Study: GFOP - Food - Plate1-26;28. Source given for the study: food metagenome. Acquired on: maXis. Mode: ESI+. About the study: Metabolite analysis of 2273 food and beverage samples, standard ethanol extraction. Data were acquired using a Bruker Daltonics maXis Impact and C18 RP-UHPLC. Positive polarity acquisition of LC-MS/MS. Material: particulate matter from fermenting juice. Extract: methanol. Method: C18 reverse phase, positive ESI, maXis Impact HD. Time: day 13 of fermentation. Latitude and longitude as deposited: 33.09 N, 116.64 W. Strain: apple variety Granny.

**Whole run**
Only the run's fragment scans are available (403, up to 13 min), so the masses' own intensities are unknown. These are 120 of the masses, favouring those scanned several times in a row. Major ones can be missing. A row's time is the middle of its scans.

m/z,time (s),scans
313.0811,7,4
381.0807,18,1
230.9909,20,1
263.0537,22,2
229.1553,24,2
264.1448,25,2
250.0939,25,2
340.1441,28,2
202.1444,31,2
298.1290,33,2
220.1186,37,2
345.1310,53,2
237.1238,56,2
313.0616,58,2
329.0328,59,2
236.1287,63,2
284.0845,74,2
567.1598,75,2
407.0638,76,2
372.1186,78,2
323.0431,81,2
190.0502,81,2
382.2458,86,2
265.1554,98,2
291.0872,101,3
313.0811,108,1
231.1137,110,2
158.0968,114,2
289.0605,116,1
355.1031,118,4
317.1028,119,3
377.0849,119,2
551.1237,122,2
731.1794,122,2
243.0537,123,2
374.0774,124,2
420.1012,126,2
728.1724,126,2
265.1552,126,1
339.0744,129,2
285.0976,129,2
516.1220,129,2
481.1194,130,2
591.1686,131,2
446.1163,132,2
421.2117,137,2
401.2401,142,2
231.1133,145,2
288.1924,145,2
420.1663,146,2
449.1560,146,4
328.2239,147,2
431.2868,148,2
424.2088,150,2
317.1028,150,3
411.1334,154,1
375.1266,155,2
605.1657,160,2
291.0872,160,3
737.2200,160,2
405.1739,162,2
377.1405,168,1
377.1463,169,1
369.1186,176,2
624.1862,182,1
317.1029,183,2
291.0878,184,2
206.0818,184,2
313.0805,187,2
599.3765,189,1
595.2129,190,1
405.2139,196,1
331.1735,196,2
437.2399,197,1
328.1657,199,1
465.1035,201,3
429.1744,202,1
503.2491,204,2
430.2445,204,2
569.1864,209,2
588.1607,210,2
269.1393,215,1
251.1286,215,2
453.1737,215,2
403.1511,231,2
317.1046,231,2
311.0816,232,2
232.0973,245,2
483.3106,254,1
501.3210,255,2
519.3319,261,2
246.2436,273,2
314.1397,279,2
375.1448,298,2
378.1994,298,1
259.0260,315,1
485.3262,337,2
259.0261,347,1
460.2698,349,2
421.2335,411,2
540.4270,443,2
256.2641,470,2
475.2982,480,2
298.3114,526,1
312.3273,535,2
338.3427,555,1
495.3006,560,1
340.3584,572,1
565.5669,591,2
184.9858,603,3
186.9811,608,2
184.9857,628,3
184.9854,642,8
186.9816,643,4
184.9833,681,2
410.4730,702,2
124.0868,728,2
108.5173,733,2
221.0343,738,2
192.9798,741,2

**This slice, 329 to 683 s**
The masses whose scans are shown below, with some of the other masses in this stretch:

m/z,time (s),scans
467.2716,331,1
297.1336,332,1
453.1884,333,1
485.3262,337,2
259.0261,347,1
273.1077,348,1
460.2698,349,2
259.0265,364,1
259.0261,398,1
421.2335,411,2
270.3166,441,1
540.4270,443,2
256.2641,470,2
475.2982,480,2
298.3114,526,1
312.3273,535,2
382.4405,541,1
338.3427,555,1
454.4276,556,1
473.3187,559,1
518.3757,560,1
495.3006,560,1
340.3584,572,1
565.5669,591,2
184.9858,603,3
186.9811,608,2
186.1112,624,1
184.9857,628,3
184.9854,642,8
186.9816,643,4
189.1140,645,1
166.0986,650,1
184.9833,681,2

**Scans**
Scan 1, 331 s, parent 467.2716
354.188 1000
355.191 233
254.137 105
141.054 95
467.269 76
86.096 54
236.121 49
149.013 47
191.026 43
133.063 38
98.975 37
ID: C22H40N2NaO7+; most likely C22H40N2O7 as [M+Na]+. No structure assigned. Confidence 0.96. Class: Peptidomimetics.
Annotated peaks: m/z 86.096 C5H12N+ | m/z 141.054 C7H9O3+ | m/z 254.137 C11H21NNaO4+ | m/z 354.188 C16H29NNaO6+ | m/z 467.269 C22H40N2NaO7+ precursor

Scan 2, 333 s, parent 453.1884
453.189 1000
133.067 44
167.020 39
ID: Best ion formula, uncertain: C24H30NaO7+. This scan alone may not settle the call.

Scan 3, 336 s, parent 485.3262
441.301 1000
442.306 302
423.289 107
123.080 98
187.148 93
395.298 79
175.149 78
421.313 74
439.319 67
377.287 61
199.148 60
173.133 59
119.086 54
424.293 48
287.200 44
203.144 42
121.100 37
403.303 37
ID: C30H45O5+; most likely C30H44O5 as [M+H]+. No structure assigned. Confidence 0.70.
Candidates for C30H44O5 [M+H]+, with the chance of each: CC1(C(=O)O)CCC2(C)CCC3(C)C(=CC(=O)C4C5(C)CCC(=O)OC(C)(C)C5CCC43C)C2C1 (0.09) | CC1(C(=O)O)CCC2(C)CCC3(C)C(CC(=O)C4C5(C)C=C(O)C(=O)C(C)(C)C5CCC43C)C2C1 (0.05) | not listed (0.86)
Annotated peaks: m/z 119.086 C9H11+ | m/z 123.080 C8H11O+ | m/z 173.133 C13H17+ | m/z 175.149 C13H19+ | m/z 187.148 C14H19+ | m/z 199.148 C15H19+ | m/z 287.200 C19H27O2+ | m/z 423.289 C28H39O3+ loss of C2H6O2 | m/z 439.319 C29H43O3+ loss of CH2O2 | m/z 441.301 C28H41O4+ loss of C2H4O

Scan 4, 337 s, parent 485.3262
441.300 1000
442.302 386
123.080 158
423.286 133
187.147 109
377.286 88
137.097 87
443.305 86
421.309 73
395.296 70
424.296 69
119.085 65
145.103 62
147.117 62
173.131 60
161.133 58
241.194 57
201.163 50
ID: C30H45O5+; most likely C30H44O5 as [M+H]+. No structure assigned. Confidence 0.70.
Candidates for C30H44O5 [M+H]+, with the chance of each: CC1(C(=O)O)CCC2(C)CCC3(C)C(=CC(=O)C4C5(C)CCC(=O)OC(C)(C)C5CCC43C)C2C1 (0.09) | CC1(C(=O)O)CCC2(C)CCC3(C)C(CC(=O)C4C5(C)C=C(O)C(=O)C(C)(C)C5CCC43C)C2C1 (0.05) | not listed (0.86)
Annotated peaks: m/z 119.085 C9H11+ | m/z 123.080 C8H11O+ | m/z 137.097 C9H13O+ | m/z 147.117 C11H15+ | m/z 161.133 C12H17+ | m/z 173.131 C13H17+ | m/z 187.147 C14H19+ | m/z 201.163 C15H21+ | m/z 241.194 C18H25+ | m/z 421.309 C29H41O2+ loss of CH2O2 + H2O | m/z 441.300 C28H41O4+ loss of C2H4O

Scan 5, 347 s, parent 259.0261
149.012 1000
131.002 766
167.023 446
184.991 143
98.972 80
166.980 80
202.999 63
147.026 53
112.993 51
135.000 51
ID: Likely metal adduct ion. Confidence 0.82.

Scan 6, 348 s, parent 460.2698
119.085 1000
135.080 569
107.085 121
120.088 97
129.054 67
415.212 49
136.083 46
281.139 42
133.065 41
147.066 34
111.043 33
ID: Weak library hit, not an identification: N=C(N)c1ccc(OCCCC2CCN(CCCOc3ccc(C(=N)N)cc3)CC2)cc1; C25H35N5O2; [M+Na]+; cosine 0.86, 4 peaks. No formula scored well. Low-mass fragments fit 135.080 C9H11O+, 129.054 C6H9O3+, 119.085 C9H11+, 107.085 C8H11+.

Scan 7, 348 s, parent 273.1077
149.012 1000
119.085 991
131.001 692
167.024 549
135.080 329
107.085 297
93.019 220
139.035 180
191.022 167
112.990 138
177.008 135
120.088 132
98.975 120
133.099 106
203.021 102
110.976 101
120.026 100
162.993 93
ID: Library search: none. No formula scored well. Low-mass fragments fit 135.080 C9H11O+, 119.085 C9H11+, 107.085 C8H11+.

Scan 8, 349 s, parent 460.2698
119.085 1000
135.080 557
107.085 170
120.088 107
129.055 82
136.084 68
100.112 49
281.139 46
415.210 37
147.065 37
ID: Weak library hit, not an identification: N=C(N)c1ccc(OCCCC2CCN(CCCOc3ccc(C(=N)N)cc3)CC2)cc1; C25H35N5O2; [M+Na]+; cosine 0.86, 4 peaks. No formula scored well. Low-mass fragments fit 135.080 C9H11O+, 129.055 C6H9O3+, 119.085 C9H11+, 107.085 C8H11+.

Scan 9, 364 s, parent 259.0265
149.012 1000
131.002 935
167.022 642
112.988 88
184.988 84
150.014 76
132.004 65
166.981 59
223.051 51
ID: Likely metal adduct ion. Confidence 0.82.

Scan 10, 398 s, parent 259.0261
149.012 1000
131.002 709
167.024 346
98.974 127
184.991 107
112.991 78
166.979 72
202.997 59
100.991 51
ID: Likely metal adduct ion. Confidence 0.82.

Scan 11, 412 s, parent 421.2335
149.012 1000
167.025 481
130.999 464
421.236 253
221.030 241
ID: [M+Na]+ of C18H39O7P, probably Tri(butoxyethyl)phosphate, CCCCOCCOP(=O)(OCCOCCCC)OCCOCCCC. Confidence 0.85. Class: Organic phosphoric acids and derivatives. This scan alone may not settle the call.
Candidates for C18H39O7P [M+Na]+, with the chance of each: Tri(butoxyethyl)phosphate, CCCCOCCOP(=O)(OCCOCCCC)OCCOCCCC (0.85) | not listed (0.15)

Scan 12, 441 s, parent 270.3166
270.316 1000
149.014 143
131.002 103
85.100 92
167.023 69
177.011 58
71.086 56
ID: Ion formula C18H40N+; adduct and structure open.

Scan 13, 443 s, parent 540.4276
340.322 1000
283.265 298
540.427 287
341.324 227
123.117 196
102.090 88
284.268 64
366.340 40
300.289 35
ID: Ion formula C31H58NO6+; adduct and structure open.

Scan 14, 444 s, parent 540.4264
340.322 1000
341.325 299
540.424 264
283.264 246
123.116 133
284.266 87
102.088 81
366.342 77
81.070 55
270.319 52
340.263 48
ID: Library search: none. No formula scored well. Low-mass fragments fit 123.116 C9H15+, 81.070 C6H9+.

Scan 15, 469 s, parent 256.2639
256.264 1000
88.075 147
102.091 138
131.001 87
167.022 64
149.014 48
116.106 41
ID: C16H34NO+; most likely C16H33NO as [M+H]+. No structure assigned. Confidence 1.00. Class: Fatty Acyls.
Annotated peaks: m/z 88.075 C4H10NO+ | m/z 102.091 C5H12NO+ | m/z 116.106 C6H14NO+ | m/z 256.264 C16H34NO+ precursor

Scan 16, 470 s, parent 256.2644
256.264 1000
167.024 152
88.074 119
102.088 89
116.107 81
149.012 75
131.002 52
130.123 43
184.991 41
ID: Ion formula C16H34NO+; adduct and structure open. This scan alone may not settle the call.

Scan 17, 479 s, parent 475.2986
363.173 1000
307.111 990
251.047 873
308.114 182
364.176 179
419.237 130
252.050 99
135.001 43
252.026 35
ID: Ion formula C28H44O4P+; adduct and structure open. This scan alone may not settle the call.

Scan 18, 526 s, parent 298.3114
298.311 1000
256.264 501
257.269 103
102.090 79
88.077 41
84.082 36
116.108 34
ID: Ion formula C19H40NO+; adduct and structure open. This scan alone may not settle the call.

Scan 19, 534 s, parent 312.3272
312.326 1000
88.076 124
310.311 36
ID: C20H42NO+; most likely C20H41NO as [M+H]+. No structure assigned. Confidence 0.82.
Candidates for C20H41NO [M+H]+, with the chance of each: 4-hexadecylmorpholine, CCCCCCCCCCCCCCCCN1CCOCC1 (0.34) | not listed (0.66)
Annotated peaks: m/z 88.076 C4H10NO+ | m/z 312.326 C20H42NO+ precursor

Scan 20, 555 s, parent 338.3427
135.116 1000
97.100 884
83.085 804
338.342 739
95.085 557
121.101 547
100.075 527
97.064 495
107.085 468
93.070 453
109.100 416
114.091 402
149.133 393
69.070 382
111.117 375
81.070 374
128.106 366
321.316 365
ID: C22H44NO+; most likely C22H43NO as [M+H]+. No structure assigned. Confidence 0.97. Class: Fatty Acyls.
Annotated peaks: m/z 69.070 C5H9+ | m/z 81.070 C6H9+ | m/z 83.085 C6H11+ | m/z 93.070 C7H9+ | m/z 95.085 C7H11+ | m/z 97.064 C6H9O+ | m/z 97.100 C7H13+ | m/z 100.075 C5H10NO+ | m/z 107.085 C8H11+ | m/z 109.100 C8H13+ | m/z 111.117 C8H15+ | m/z 114.091 C6H12NO+ | m/z 121.101 C9H13+ | m/z 128.106 C7H14NO+ | m/z 135.116 C10H15+ | m/z 149.133 C11H17+ | m/z 321.316 C22H41O+ loss of NH3 | m/z 338.342 C22H44NO+ precursor

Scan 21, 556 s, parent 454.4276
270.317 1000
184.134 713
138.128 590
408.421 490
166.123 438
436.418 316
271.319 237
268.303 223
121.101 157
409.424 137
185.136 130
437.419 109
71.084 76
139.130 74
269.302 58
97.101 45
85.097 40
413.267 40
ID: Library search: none. No formula scored well. Low-mass fragments fit 138.128 C9H16N+, 121.101 C9H13+.

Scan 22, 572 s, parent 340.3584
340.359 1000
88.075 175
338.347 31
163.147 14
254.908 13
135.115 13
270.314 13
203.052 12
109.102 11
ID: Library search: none. Candidate ion formulas, none certain: C22H46NO+ 0.73. The first would be C22H45NO as [M+H]+. Under C22H46NO+: peaks explained: 270.314 C18H40N+, 163.147 C12H19+, 88.075 C4H10NO+.

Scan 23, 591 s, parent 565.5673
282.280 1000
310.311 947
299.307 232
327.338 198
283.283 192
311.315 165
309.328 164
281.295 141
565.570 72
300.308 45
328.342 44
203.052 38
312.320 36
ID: Best ion formula, uncertain: C36H73N2O2+. The call may need more than this one scan.

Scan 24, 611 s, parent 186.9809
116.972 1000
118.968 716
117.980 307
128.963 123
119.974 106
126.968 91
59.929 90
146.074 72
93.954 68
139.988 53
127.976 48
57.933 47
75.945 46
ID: Likely inorganic or metal-containing ion. Confidence 0.80.

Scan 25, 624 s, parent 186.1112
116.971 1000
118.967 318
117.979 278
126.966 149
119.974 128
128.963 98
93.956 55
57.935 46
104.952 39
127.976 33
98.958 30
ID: Likely inorganic or metal-containing ion. Confidence 0.80.

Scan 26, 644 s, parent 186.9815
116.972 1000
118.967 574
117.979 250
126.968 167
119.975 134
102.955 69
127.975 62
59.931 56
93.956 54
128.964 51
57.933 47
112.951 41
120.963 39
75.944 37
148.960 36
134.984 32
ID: Likely inorganic or metal-containing ion. Confidence 0.80.

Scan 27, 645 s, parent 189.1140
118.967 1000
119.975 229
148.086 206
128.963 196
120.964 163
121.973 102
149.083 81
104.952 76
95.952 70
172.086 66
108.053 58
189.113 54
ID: Best ion formula, uncertain: C10H13N4+. The call may need more than this one scan. Some main peaks are unassigned, so the spectrum may be mixed.

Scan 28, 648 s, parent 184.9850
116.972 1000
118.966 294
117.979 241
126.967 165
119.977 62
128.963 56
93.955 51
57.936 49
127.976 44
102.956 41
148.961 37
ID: Likely inorganic or metal-containing ion. Confidence 0.80.

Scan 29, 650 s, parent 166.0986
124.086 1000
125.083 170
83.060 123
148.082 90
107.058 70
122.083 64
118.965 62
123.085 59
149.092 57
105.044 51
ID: C8H12N3O+; most likely C8H11N3O as [M+H]+. No structure assigned. Confidence 0.92. Class: Organonitrogen compounds.
Candidates for C8H11N3O [M+H]+, with the chance of each: N-(4,6-dimethylpyrimidin-2-yl)acetamide, CC(=O)Nc1nc(C)cc(C)n1 (0.05) | N-(2,5-dimethylpyrimidin-4-yl)acetamide, CC(=O)Nc1nc(C)ncc1C (in silico) (0.05) | not listed (0.90)
Annotated peaks: m/z 83.060 C4H7N2+ loss of C4H5NO | m/z 105.044 C6H5N2+ loss of C2H7NO | m/z 124.086 C6H10N3+ loss of C2H2O

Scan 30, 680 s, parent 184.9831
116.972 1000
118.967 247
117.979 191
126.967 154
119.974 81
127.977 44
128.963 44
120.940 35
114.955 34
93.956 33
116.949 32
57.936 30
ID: Likely inorganic or metal-containing ion. Confidence 0.80.

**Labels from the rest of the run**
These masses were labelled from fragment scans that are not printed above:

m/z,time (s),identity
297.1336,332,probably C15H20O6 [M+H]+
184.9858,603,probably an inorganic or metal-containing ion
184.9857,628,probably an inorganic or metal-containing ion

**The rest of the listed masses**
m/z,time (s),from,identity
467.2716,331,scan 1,probably C22H40N2O7 [M+Na]+
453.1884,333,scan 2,tentatively C24H30NaO7+
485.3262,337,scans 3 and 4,probably C30H44O5 [M+H]+
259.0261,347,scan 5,probably a metal adduct ion
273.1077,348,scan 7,no label
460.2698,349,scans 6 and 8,no label
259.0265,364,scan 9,probably a metal adduct ion
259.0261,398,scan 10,probably a metal adduct ion
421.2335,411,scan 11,"likely Tri(butoxyethyl)phosphate, C18H39O7P [M+Na]+, usually a lab contaminant"
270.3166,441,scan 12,probably C18H40N+
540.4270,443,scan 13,probably C31H58NO6+
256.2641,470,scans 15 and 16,probably C16H33NO [M+H]+
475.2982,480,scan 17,probably C28H44O4P+
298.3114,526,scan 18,probably C19H40NO+
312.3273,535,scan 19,probably C20H41NO [M+H]+
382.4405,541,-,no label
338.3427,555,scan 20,probably C22H43NO [M+H]+
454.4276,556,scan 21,no label
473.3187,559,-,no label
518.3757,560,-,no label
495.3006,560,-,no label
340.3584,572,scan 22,no label
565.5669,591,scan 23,tentatively C36H73N2O2+
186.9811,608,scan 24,probably an inorganic or metal-containing ion
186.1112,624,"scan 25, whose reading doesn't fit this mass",no label
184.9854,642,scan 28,probably an inorganic or metal-containing ion
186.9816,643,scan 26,probably an inorganic or metal-containing ion
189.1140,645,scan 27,tentatively C10H13N4+ (the spectrum may be mixed)
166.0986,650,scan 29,probably C8H11N3O [M+H]+
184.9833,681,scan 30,probably an inorganic or metal-containing ion